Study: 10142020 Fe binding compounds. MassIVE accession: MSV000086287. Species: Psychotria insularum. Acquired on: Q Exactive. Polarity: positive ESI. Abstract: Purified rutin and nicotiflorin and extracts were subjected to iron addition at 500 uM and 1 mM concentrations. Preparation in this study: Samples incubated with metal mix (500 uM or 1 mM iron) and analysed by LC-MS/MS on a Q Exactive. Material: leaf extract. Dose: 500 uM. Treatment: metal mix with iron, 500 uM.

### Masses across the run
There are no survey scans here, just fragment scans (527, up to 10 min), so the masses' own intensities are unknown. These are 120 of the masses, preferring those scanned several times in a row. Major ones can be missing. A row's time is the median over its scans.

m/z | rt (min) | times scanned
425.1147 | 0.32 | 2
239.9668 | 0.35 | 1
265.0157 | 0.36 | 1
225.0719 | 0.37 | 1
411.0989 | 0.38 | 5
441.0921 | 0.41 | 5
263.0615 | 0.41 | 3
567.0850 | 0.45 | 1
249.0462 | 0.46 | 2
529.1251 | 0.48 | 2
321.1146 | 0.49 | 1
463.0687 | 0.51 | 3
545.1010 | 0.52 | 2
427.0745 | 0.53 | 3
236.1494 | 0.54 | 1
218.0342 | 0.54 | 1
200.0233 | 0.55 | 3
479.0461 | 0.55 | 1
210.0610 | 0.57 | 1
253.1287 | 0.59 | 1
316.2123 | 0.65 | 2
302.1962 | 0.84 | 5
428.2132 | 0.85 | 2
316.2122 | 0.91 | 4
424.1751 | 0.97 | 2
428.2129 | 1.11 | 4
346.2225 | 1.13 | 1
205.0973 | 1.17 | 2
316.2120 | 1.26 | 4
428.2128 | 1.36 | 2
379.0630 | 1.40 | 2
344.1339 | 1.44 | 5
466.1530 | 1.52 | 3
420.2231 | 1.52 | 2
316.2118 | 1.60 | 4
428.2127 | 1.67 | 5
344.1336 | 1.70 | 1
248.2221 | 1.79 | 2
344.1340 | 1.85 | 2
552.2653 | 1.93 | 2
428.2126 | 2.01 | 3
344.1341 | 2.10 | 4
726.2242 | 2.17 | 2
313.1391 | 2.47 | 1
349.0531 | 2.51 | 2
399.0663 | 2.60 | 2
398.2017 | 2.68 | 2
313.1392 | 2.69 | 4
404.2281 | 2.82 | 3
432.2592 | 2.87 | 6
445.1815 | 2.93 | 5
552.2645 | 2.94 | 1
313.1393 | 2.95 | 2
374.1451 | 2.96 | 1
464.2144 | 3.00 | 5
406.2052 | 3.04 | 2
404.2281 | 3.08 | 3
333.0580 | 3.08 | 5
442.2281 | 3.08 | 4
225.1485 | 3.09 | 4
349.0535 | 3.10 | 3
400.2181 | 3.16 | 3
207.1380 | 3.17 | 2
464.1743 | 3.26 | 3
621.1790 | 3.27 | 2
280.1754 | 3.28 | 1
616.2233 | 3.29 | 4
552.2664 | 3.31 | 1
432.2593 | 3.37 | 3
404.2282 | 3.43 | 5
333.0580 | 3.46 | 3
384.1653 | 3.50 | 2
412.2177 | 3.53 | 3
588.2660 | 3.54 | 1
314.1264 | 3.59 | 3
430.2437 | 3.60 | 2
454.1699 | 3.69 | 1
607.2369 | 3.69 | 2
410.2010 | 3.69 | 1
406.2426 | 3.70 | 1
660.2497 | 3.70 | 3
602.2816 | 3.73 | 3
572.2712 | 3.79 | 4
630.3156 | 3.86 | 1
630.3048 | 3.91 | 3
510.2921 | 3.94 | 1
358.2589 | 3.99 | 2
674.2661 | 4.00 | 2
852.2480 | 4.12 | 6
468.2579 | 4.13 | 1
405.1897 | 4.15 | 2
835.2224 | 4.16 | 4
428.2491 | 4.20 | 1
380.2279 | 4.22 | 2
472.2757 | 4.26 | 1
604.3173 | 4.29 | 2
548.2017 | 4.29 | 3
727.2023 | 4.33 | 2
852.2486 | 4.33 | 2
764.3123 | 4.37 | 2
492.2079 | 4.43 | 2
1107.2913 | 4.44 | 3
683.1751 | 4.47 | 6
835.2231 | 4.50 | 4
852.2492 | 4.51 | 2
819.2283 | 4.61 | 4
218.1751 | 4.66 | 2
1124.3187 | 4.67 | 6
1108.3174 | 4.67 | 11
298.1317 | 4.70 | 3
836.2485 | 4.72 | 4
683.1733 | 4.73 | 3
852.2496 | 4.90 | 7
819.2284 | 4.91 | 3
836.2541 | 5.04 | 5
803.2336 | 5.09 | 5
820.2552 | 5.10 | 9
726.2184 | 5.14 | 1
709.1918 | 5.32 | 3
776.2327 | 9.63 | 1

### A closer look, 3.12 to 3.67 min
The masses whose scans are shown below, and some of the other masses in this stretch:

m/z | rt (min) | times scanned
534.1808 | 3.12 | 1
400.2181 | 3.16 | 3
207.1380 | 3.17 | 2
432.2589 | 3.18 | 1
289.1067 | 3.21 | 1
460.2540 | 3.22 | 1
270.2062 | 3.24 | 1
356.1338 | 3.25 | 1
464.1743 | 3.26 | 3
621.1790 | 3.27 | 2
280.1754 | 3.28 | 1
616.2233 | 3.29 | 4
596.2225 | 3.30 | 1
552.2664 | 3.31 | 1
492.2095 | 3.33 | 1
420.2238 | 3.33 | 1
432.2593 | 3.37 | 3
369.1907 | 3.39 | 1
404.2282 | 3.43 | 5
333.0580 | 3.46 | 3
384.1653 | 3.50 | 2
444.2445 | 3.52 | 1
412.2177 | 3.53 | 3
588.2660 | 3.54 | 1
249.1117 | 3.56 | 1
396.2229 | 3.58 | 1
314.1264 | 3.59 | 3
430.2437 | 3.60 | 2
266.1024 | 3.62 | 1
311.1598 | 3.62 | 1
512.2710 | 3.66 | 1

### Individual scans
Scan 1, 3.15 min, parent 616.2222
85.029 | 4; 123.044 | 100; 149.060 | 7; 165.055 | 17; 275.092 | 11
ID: C27H38NO15+; most likely C27H34O15 as [M+NH4]+. No structure assigned.
Peaks:
  275.092: C15H15O5+
  165.055: C9H9O3+
  149.060: C9H9O2+
  123.044: C7H7O2+
  85.029: C4H5O2+
Structure candidates for C27H34O15 [M+NH4]+, most likely first:
  0.09 OCC1OC(Oc2ccc3c(c2)OC(c2ccc(O)c(OC4OC(CO)C(O)C(O)C4O)c2)C(O)C3)C(O)C(O)C1O (in silico)
  0.03 OCC1OC(Oc2ccc3c(c2)OC(c2ccc(OC4OC(CO)C(O)C(O)C4O)c(O)c2)C(O)C3)C(O)C(O)C1O (in silico)
  0.88 other

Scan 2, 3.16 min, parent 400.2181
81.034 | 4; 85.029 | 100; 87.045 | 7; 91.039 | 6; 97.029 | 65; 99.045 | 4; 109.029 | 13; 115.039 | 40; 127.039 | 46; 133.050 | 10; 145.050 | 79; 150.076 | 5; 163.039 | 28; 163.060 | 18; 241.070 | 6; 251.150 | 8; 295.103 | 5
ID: C16H34NO10+; most likely C16H30O10 as [M+NH4]+. No structure assigned. Likely class: Fatty Acyls.
Peaks:
  251.150: C11H23O6+
  163.060: C6H11O5+
  163.039: C9H7O3+
  150.076: C5H12NO4+
  145.050: C6H9O4+
  133.050: C5H9O4+
  127.039: C6H7O3+
  115.039: C5H7O3+
  109.029: C6H5O2+
  99.045: C5H7O2+
  97.029: C5H5O2+
  91.039: C3H7O3+
  87.045: C4H7O2+
  85.029: C4H5O2+
  81.034: C5H5O+
Structure candidates for C16H30O10 [M+NH4]+, most likely first:
  0.10 CC(C)CCOC1OC(COC2OCC(O)C(O)C2O)C(O)C(O)C1O
  0.08 CCCCCOC1OC(COC2OCC(O)C(O)C2O)C(O)C(O)C1O (in silico)
  0.82 other

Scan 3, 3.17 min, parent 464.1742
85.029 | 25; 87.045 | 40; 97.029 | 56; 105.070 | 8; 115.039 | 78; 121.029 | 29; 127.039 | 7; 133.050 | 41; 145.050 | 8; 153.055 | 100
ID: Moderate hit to Gaultherin, COC(=O)c1ccccc1OC1OC(COC2OCC(O)C(O)C2O)C(O)C(O)C1O; C19H26O12 as [M+NH4]+. The formula is firmer than the structure. Compound class: Organic oxygen compounds > Organooxygen compounds.
Peaks:
  153.055: C8H9O3+
  145.050: C6H9O4+
  133.050: C5H9O4+
  127.039: C6H7O3+
  121.029: C7H5O2+
  115.039: C5H7O3+
  97.029: C5H5O2+
  87.045: C4H7O2+
  85.029: C4H5O2+

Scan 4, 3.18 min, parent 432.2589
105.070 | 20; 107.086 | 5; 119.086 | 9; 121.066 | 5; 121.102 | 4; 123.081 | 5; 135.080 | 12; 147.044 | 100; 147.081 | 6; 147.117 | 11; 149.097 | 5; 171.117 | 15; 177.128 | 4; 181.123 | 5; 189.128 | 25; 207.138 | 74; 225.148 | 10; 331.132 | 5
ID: C21H38NO8+; most likely C21H34O8 as [M+NH4]+. No structure assigned.
Peaks:
  207.138: C13H19O2+
  189.128: C13H17O+
  181.123: C11H17O2+
  177.128: C12H17O+
  171.117: C13H15+
  149.097: C10H13O+
  147.117: C11H15+
  147.081: C10H11O+
  147.044: C9H7O2+
  135.080: C9H11O+
  123.081: C8H11O+
  121.102: C9H13+
  121.066: C8H9O+
  119.086: C9H11+
  107.086: C8H11+
  105.070: C8H9+

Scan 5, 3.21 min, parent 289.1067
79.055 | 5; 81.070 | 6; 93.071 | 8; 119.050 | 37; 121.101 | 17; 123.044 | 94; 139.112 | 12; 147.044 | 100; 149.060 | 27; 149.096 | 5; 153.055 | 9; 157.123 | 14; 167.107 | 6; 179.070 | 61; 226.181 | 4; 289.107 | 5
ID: C16H17O5+; most likely C16H16O5 as [M+H]+. No structure assigned.
Peaks:
  289.107: C16H17O5+ (precursor)
  179.070: C10H11O3+
  153.055: C8H9O3+
  149.096: C10H13O+
  149.060: C9H9O2+
  147.044: C9H7O2+
  123.044: C7H7O2+
  121.101: C9H13+
  119.050: C8H7O+
  93.071: C7H9+
  81.070: C6H9+
  79.055: C6H7+
Structure candidates for C16H16O5 [M+H]+, most likely first:
  0.05 COc1ccc(C2COc3cc(O)ccc3C2)c(O)c1O
  0.05 COc1cc(C2CCc3ccc(O)cc3O2)cc(O)c1O (in silico)
  0.90 other

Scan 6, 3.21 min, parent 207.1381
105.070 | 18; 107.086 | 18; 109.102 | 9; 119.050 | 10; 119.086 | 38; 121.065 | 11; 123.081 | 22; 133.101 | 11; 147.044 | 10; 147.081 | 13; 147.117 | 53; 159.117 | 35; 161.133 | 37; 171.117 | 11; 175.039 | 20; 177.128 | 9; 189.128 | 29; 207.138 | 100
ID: The ion is C13H19O2+.
Peaks:
  207.138: C13H19O2+ (precursor)
  189.128: C13H17O+
  177.128: C12H17O+
  171.117: C13H15+
  161.133: C12H17+
  159.117: C12H15+
  147.117: C11H15+
  147.081: C10H11O+
  133.101: C10H13+
  123.081: C8H11O+
  121.065: C8H9O+
  119.086: C9H11+
  119.050: C8H7O+
  109.102: C8H13+
  107.086: C8H11+
  105.070: C8H9+

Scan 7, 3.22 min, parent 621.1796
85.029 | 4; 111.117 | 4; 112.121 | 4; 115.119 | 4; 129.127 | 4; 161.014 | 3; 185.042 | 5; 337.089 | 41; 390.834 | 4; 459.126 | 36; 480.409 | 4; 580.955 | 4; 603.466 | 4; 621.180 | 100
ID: Comes out with scan 1, and together they fit one molecule, C27H34O15, as [M+NH4]+ there and [M+Na]+ here. So this ion is probably C27H34NaO15+.
Peaks:
  621.180: C27H34NaO15+ (precursor)
  459.126: C21H24NaO10+
  337.089: C14H18NaO8+
  185.042: C6H10NaO5+
  129.127: C8H17O+
  111.117: C8H15+
  85.029: C4H5O2+

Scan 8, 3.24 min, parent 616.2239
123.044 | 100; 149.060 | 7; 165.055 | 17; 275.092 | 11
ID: C27H38NO15+; most likely C27H34O15 as [M+NH4]+. No structure assigned.
Peaks:
  275.092: C15H15O5+
  165.055: C9H9O3+
  149.060: C9H9O2+
  123.044: C7H7O2+
Structure candidates for C27H34O15 [M+NH4]+, most likely first:
  0.09 OCC1OC(Oc2ccc3c(c2)OC(c2ccc(O)c(OC4OC(CO)C(O)C(O)C4O)c2)C(O)C3)C(O)C(O)C1O (in silico)
  0.03 OCC1OC(Oc2ccc3c(c2)OC(c2ccc(OC4OC(CO)C(O)C(O)C4O)c(O)c2)C(O)C3)C(O)C(O)C1O (in silico)
  0.88 other

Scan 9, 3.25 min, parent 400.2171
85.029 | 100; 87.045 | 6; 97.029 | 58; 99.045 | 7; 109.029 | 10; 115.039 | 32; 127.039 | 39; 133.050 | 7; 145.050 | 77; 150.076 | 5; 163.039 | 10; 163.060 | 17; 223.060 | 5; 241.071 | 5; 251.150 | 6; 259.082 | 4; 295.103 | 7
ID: C16H34NO10+; most likely C16H30O10 as [M+NH4]+. No structure assigned.
Peaks:
  251.150: C11H23O6+
  163.060: C6H11O5+
  163.039: C9H7O3+
  150.076: C5H12NO4+
  145.050: C6H9O4+
  133.050: C5H9O4+
  127.039: C6H7O3+
  115.039: C5H7O3+
  109.029: C6H5O2+
  99.045: C5H7O2+
  97.029: C5H5O2+
  87.045: C4H7O2+
  85.029: C4H5O2+
Structure candidates for C16H30O10 [M+NH4]+, most likely first:
  0.13 CC(C)CCOC1OC(COC2OCC(O)C(O)C2O)C(O)C(O)C1O
  0.07 CCCCCOC1OC(COC2OCC(O)C(O)C2O)C(O)C(O)C1O (in silico)
  0.80 other

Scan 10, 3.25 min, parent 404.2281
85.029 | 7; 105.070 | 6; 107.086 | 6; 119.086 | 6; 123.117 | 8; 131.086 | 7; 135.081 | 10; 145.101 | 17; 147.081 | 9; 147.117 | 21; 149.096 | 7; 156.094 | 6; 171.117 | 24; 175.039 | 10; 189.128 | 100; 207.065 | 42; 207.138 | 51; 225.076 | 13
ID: C19H34NO8+; most likely C19H30O8 as [M+NH4]+. No structure assigned.
Peaks:
  207.138: C13H19O2+
  207.065: C11H11O4+
  189.128: C13H17O+
  175.039: C10H7O3+
  171.117: C13H15+
  149.096: C10H13O+
  147.117: C11H15+
  147.081: C10H11O+
  145.101: C11H13+
  135.081: C9H11O+
  131.086: C10H11+
  123.117: C9H15+
  119.086: C9H11+
  107.086: C8H11+
  105.070: C8H9+
  85.029: C4H5O2+

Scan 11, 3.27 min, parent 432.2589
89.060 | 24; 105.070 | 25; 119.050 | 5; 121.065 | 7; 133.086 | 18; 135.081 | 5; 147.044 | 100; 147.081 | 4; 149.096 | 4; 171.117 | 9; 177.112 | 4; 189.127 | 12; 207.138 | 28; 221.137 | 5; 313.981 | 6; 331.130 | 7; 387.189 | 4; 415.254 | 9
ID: Best ion formula, uncertain: C21H38NO8+.
Peaks:
  207.138: C13H19O2+
  189.127: C13H17O+
  177.112: C8H17O4+
  171.117: C13H15+
  149.096: C10H13O+
  147.081: C10H11O+
  147.044: C9H7O2+
  135.081: C9H11O+
  133.086: C6H13O3+
  121.065: C8H9O+
  119.050: C8H7O+
  105.070: C8H9+
  89.060: C4H9O2+

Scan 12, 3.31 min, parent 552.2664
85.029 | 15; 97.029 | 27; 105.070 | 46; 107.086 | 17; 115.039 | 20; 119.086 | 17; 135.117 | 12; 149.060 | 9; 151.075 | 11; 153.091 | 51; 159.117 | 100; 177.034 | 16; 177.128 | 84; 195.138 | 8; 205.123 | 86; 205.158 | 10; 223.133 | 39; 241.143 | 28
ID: C24H42NO13+; most likely C24H38O13 as [M+NH4]+. No structure assigned.
Peaks:
  241.143: C13H21O4+
  223.133: C13H19O3+
  205.123: C13H17O2+
  195.138: C12H19O2+
  177.128: C12H17O+
  159.117: C12H15+
  153.091: C9H13O2+
  151.075: C9H11O2+
  149.060: C9H9O2+
  135.117: C10H15+
  119.086: C9H11+
  115.039: C5H7O3+
  107.086: C8H11+
  105.070: C8H9+
  97.029: C5H5O2+
  85.029: C4H5O2+

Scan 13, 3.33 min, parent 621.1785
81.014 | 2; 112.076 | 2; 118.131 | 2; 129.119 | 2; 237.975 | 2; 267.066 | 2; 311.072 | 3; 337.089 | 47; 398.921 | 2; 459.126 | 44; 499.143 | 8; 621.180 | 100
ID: Elutes with scan 1, and the two masses fit one molecule, C27H34O15, as [M+NH4]+ there and [M+Na]+ here. That would make the ion C27H34NaO15+.
Peaks:
  621.180: C27H34NaO15+ (precursor)
  499.143: C20H28NaO13+
  459.126: C21H24NaO10+
  337.089: C14H18NaO8+
  311.072: C21H11O3+
  267.066: C16H11O4+

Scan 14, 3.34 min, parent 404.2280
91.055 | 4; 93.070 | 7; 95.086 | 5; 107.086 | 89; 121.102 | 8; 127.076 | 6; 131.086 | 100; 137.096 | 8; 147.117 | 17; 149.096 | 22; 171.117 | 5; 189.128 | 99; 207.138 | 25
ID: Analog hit: a known compound | CC(=O)CCC1=C(C)C(OC2OC(CO)C(O)C(O)C2O)C(O)CC1(C)C | [M+NH4]+ | delta -2.0157 | -H2. So [M+NH4]+ of C19H30O8. The scaffold is a hypothesis.
Peaks:
  207.138: C13H19O2+
  189.128: C13H17O+
  171.117: C13H15+
  149.096: C10H13O+
  147.117: C11H15+
  131.086: C10H11+
  121.102: C9H13+
  107.086: C8H11+
  95.086: C7H11+
  93.070: C7H9+
  91.055: C7H7+

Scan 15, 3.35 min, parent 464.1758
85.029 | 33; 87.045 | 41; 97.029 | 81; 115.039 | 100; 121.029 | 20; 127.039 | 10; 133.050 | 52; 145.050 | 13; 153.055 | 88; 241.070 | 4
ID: Formula C19H26O12, ion [M+NH4]+. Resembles Gaultherin (COC(=O)c1ccccc1OC1OC(COC2OCC(O)C(O)C2O)C(O)C(O)C1O) but not peak for peak; possibly an isomer.
Peaks:
  241.070: C11H13O6+
  153.055: C8H9O3+
  145.050: C6H9O4+
  133.050: C5H9O4+
  127.039: C6H7O3+
  121.029: C7H5O2+
  115.039: C5H7O3+
  97.029: C5H5O2+
  87.045: C4H7O2+
  85.029: C4H5O2+

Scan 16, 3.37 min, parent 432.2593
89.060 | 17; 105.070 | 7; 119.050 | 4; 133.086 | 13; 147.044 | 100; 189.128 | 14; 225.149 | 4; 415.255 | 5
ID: Best ion formula, uncertain: C21H38NO8+. This scan alone may not settle the call.
Peaks:
  225.149: C13H21O3+
  189.128: C13H17O+
  147.044: C9H7O2+
  133.086: C6H13O3+
  119.050: C8H7O+
  105.070: C8H9+
  89.060: C4H9O2+

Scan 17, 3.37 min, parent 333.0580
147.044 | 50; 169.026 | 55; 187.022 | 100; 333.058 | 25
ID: C14H14NaO8+; most likely C14H14O8 as [M+Na]+. No structure assigned. Likely class: Cinnamic acids and derivatives.
Peaks:
  333.058: C14H14NaO8+ (precursor)
  187.022: C5H8NaO6+
  169.026: C9H6NaO2+
  147.044: C9H7O2+
Structure candidates for C14H14O8 [M+Na]+, most likely first:
  0.12 Mono-trans-p-coumaroylmesotartaric acid, O=C(O)CC(O)C(OC(=O)C=Cc1ccc(O)cc1)C(=O)O
  0.88 other

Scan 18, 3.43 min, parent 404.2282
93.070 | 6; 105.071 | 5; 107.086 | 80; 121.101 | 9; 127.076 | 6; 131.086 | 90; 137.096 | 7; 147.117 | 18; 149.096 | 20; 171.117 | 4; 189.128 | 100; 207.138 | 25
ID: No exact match. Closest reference: a known compound, CC(=O)CCC1=C(C)C(OC2OC(CO)C(O)C(O)C2O)C(O)CC1(C)C ([M+NH4]+ 406.2435), shifted by -2.0157 (-H2). Likely C19H30O8, observed as [M+NH4]+. The formula is firmer than the structure.
Peaks:
  207.138: C13H19O2+
  189.128: C13H17O+
  171.117: C13H15+
  149.096: C10H13O+
  147.117: C11H15+
  131.086: C10H11+
  121.101: C9H13+
  107.086: C8H11+
  105.071: C8H9+
  93.070: C7H9+

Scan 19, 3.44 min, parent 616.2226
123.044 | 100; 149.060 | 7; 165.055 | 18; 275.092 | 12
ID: C27H38NO15+; most likely C27H34O15 as [M+NH4]+. No structure assigned.
Peaks:
  275.092: C15H15O5+
  165.055: C9H9O3+
  149.060: C9H9O2+
  123.044: C7H7O2+
Structure candidates for C27H34O15 [M+NH4]+, most likely first:
  0.09 OCC1OC(Oc2ccc3c(c2)OC(c2ccc(O)c(OC4OC(CO)C(O)C(O)C4O)c2)C(O)C3)C(O)C(O)C1O (in silico)
  0.03 OCC1OC(Oc2ccc3c(c2)OC(c2ccc(OC4OC(CO)C(O)C(O)C4O)c(O)c2)C(O)C3)C(O)C(O)C1O (in silico)
  0.88 other

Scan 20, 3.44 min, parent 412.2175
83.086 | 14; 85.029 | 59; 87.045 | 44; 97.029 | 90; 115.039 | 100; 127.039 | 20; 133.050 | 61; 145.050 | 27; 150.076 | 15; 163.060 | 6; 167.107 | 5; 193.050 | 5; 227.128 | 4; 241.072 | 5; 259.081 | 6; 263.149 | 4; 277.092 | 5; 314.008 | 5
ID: Likely 3-Hexenylvicianoside, CCC=CCCOC1OC(COC2OCC(O)C(O)C2O)C(O)C(O)C1O or a close isomer (C17H30O10, [M+NH4]+). Likely class: Fatty Acyls.
Peaks:
  263.149: C12H23O6+
  193.050: C10H9O4+
  167.107: C10H15O2+
  163.060: C6H11O5+
  150.076: C5H12NO4+
  145.050: C6H9O4+
  133.050: C5H9O4+
  127.039: C6H7O3+
  115.039: C5H7O3+
  97.029: C5H5O2+
  87.045: C4H7O2+
  85.029: C4H5O2+
  83.086: C6H11+
Structure candidates for C17H30O10 [M+NH4]+, most likely first:
  0.39 3-Hexenylvicianoside, CCC=CCCOC1OC(COC2OCC(O)C(O)C2O)C(O)C(O)C1O
  0.09 CCC=CCCOC1OC(COC2OC(CO)C(O)C2O)C(O)C(O)C1O
  0.04 CCC=CCCOC1OC(COC2OCC(O)(CO)C2O)C(O)C(O)C1O
  0.48 other

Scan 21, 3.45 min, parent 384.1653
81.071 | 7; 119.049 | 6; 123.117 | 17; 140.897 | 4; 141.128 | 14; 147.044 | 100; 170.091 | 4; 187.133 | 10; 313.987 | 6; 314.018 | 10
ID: Best ion formula, uncertain: C18H26NO8+.
Peaks:
  187.133: C10H19O3+
  147.044: C9H7O2+
  141.128: C9H17O+
  123.117: C9H15+
  119.049: C8H7O+
  81.071: C6H9+
Structure candidates for C18H22O8 [M+NH4]+, most likely first:
  0.11 CCOC1(C(=O)O)CC(O)C(O)C(OC(=O)C=Cc2ccc(O)cc2)C1
  0.06 CCOC(=O)C1(O)CC(O)C(O)C(OC(=O)C=Cc2ccc(O)cc2)C1
  0.05 O=C(O)CCC1(O)CC(O)C(O)C(OC(=O)C=Cc2ccc(O)cc2)C1
  0.04 CCOC(=O)C1(O)CC(O)C(OC(=O)C=Cc2ccc(O)cc2)C(O)C1 (in silico)
  0.74 other

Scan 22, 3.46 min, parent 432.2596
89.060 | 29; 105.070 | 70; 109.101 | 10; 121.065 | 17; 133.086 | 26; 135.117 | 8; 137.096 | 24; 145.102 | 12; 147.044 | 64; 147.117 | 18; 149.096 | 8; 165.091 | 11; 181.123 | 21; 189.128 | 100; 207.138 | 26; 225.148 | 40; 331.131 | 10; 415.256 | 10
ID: Best ion formula, uncertain: C21H38NO8+. This scan alone may not settle the call.
Peaks:
  415.256: C21H37NO7+•
  207.138: C13H19O2+
  189.128: C13H17O+
  181.123: C11H17O2+
  165.091: C10H13O2+
  149.096: C10H13O+
  147.117: C11H15+
  147.044: C9H7O2+
  145.102: C11H13+
  137.096: C9H13O+
  135.117: C10H15+
  133.086: C6H13O3+
  121.065: C8H9O+
  109.101: C8H13+
  105.070: C8H9+
  89.060: C4H9O2+

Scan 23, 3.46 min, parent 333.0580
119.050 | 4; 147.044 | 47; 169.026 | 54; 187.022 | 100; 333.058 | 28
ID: C14H14NaO8+; most likely C14H14O8 as [M+Na]+. No structure assigned. Likely class: Cinnamic acids and derivatives.
Peaks:
  333.058: C14H14NaO8+ (precursor)
  187.022: C5H8NaO6+
  169.026: C9H6NaO2+
  147.044: C9H7O2+
  119.050: C8H7O+
Structure candidates for C14H14O8 [M+Na]+, most likely first:
  0.12 Mono-trans-p-coumaroylmesotartaric acid, O=C(O)CC(O)C(OC(=O)C=Cc1ccc(O)cc1)C(=O)O
  0.88 other

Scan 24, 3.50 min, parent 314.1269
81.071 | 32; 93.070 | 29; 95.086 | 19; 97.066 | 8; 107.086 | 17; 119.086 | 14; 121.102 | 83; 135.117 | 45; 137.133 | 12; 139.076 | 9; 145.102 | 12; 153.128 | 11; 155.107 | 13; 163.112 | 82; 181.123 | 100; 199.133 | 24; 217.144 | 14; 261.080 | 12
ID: C11H24NO7S+; most likely C11H20O7S as [M+NH4]+. No structure assigned.
Peaks:
  261.080: C11H17O5S+
  217.144: C11H21O4+
  163.112: C11H15O+
  155.107: C9H15O2+
  153.128: C10H17O+
  145.102: C11H13+
  139.076: C8H11O2+
  137.133: C10H17+
  135.117: C10H15+
  121.102: C9H13+
  119.086: C9H11+
  107.086: C8H11+
  97.066: C6H9O+
  95.086: C7H11+
  93.070: C7H9+
  81.071: C6H9+

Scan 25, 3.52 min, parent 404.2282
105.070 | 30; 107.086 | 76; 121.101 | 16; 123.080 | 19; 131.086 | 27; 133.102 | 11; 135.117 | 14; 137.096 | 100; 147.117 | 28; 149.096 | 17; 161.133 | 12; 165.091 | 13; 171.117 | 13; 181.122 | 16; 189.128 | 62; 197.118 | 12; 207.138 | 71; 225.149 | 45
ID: C19H34NO8+; most likely C19H30O8 as [M+NH4]+. No structure assigned.
Peaks:
  225.149: C13H21O3+
  207.138: C13H19O2+
  197.118: C11H17O3+
  189.128: C13H17O+
  181.122: C11H17O2+
  171.117: C13H15+
  165.091: C10H13O2+
  161.133: C12H17+
  149.096: C10H13O+
  147.117: C11H15+
  137.096: C9H13O+
  135.117: C10H15+
  133.102: C10H13+
  131.086: C10H11+
  123.080: C8H11O+
  121.101: C9H13+
  107.086: C8H11+
  105.070: C8H9+

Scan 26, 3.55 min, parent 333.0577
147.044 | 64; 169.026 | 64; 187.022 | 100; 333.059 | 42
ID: C14H14NaO8+; most likely C14H14O8 as [M+Na]+. No structure assigned. Likely class: Cinnamic acids and derivatives.
Peaks:
  333.059: C14H14NaO8+ (precursor)
  187.022: C5H8NaO6+
  169.026: C9H6NaO2+
  147.044: C9H7O2+
Structure candidates for C14H14O8 [M+Na]+, most likely first:
  0.12 Mono-trans-p-coumaroylmesotartaric acid, O=C(O)CC(O)C(OC(=O)C=Cc1ccc(O)cc1)C(=O)O
  0.88 other

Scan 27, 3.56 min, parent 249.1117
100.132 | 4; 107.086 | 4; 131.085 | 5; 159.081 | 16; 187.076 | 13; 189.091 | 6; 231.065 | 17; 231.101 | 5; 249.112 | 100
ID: The ion is C14H17O4+.
Peaks:
  249.112: C14H17O4+ (precursor)
  189.091: C12H13O2+
  187.076: C12H11O2+
  159.081: C11H11O+
  131.085: C10H11+
  107.086: C8H11+

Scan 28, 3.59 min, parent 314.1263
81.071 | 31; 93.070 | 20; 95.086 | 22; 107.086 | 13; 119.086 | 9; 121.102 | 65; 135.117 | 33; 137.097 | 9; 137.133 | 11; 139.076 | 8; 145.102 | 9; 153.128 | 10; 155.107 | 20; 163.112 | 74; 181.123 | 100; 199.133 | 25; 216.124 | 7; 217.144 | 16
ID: C11H24NO7S+; most likely C11H20O7S as [M+NH4]+. No structure assigned.
Peaks:
  217.144: C11H21O4+
  216.124: C10H18NO4+
  163.112: C11H15O+
  155.107: C9H15O2+
  153.128: C10H17O+
  145.102: C11H13+
  139.076: C8H11O2+
  137.133: C10H17+
  137.097: C9H13O+
  135.117: C10H15+
  121.102: C9H13+
  119.086: C9H11+
  107.086: C8H11+
  95.086: C7H11+
  93.070: C7H9+
  81.071: C6H9+

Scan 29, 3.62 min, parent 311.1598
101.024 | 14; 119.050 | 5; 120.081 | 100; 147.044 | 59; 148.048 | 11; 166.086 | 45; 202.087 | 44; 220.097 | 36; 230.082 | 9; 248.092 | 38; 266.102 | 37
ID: Precursor loses C2H7N to 266.102, C3H9NO2 to 220.097. Formula candidates: C15H23N2O5+, score 0.75. The first would be C15H22N2O5 as [M+H]+. If C15H23N2O5+: assigned product ions: 266.102 C13H16NO5+, 248.092 C13H14NO4+, 230.082 C13H12NO3+, 220.097 C12H14NO3+, 202.087 C12H12NO2+, 166.086 C9H12NO2+, 147.044 C9H7O2+, 120.081 C8H10N+, 119.050 C8H7O+, 101.024 C4H5O3+. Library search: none.

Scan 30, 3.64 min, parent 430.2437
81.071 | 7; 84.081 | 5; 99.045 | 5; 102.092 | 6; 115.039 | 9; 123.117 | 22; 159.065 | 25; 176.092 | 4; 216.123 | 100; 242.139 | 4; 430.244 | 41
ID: [M+H]+ of C21H35NO8, probably COC(=O)CCC(=O)OCCN1C(C)(C)CC(OC(=O)CCC(=O)OC)CC1(C)C. Likely class: Carboxylic acids and derivatives.
Peaks:
  430.244: C21H36NO8+ (precursor)
  242.139: C12H20NO4+
  216.123: C10H18NO4+
  176.092: C7H14NO4+
  159.065: C7H11O4+
  123.117: C9H15+
  115.039: C5H7O3+
  102.092: C5H12NO+
  99.045: C5H7O2+
  84.081: C5H10N+ tetrahydropyridinium (piperidine type)
  81.071: C6H9+
Structure candidates for C21H35NO8 [M+H]+, most likely first:
  0.78 COC(=O)CCC(=O)OCCN1C(C)(C)CC(OC(=O)CCC(=O)OC)CC1(C)C
  0.22 other

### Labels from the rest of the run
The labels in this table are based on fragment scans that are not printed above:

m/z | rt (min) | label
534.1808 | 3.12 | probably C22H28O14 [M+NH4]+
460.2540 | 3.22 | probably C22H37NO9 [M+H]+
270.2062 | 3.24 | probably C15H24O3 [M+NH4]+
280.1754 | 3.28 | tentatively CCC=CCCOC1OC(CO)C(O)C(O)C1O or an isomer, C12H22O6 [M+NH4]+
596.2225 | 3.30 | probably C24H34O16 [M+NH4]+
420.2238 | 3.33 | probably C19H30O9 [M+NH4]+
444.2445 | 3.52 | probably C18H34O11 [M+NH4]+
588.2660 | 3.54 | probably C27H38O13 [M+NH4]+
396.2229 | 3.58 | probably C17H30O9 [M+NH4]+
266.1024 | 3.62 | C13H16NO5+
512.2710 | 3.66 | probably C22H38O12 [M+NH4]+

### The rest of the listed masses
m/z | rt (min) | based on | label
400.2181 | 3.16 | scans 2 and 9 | probably C16H30O10 [M+NH4]+
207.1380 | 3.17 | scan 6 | C13H19O2+
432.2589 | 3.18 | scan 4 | probably C21H34O8 [M+NH4]+
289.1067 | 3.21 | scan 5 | probably C16H16O5 [M+H]+
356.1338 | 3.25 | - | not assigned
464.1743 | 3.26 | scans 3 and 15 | tentatively Gaultherin or an isomer, C19H26O12 [M+NH4]+
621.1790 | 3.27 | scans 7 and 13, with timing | probably [M+Na]+ of the molecule that gives 616.2233 (C27H34O15)
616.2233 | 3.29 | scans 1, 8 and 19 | probably C27H34O15 [M+NH4]+
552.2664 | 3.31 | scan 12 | probably C24H38O13 [M+NH4]+
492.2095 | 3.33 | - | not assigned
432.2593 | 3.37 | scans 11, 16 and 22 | tentatively C21H38NO8+
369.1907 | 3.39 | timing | probably [M+H-H2O]+ of the molecule that gives 404.2282 (C19H30O8)
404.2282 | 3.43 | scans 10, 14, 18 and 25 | probably C19H30O8 [M+NH4]+
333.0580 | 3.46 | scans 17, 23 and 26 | probably C14H14O8 [M+Na]+
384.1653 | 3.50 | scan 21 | tentatively C18H26NO8+
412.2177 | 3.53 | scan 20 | likely 3-Hexenylvicianoside or an isomer, C17H30O10 [M+NH4]+
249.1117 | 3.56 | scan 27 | C14H17O4+
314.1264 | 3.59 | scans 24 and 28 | probably C11H20O7S [M+NH4]+
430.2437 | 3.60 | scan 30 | likely COC(=O)CCC(=O)OCCN1C(C)(C)CC(OC(=O)CCC(=O)OC)CC1(C)C, C21H35NO8 [M+H]+, usually a lab contaminant
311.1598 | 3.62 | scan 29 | not assigned

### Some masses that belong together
- At 3.29 min, 2 masses probably come from one molecule, C27H34O15: 616.2233 [M+NH4]+ and 621.1790 [M+Na]+.
- At 3.43 min, 2 masses probably come from one molecule, C19H30O8: 404.2282 [M+NH4]+ and 369.1907 [M+H-H2O]+.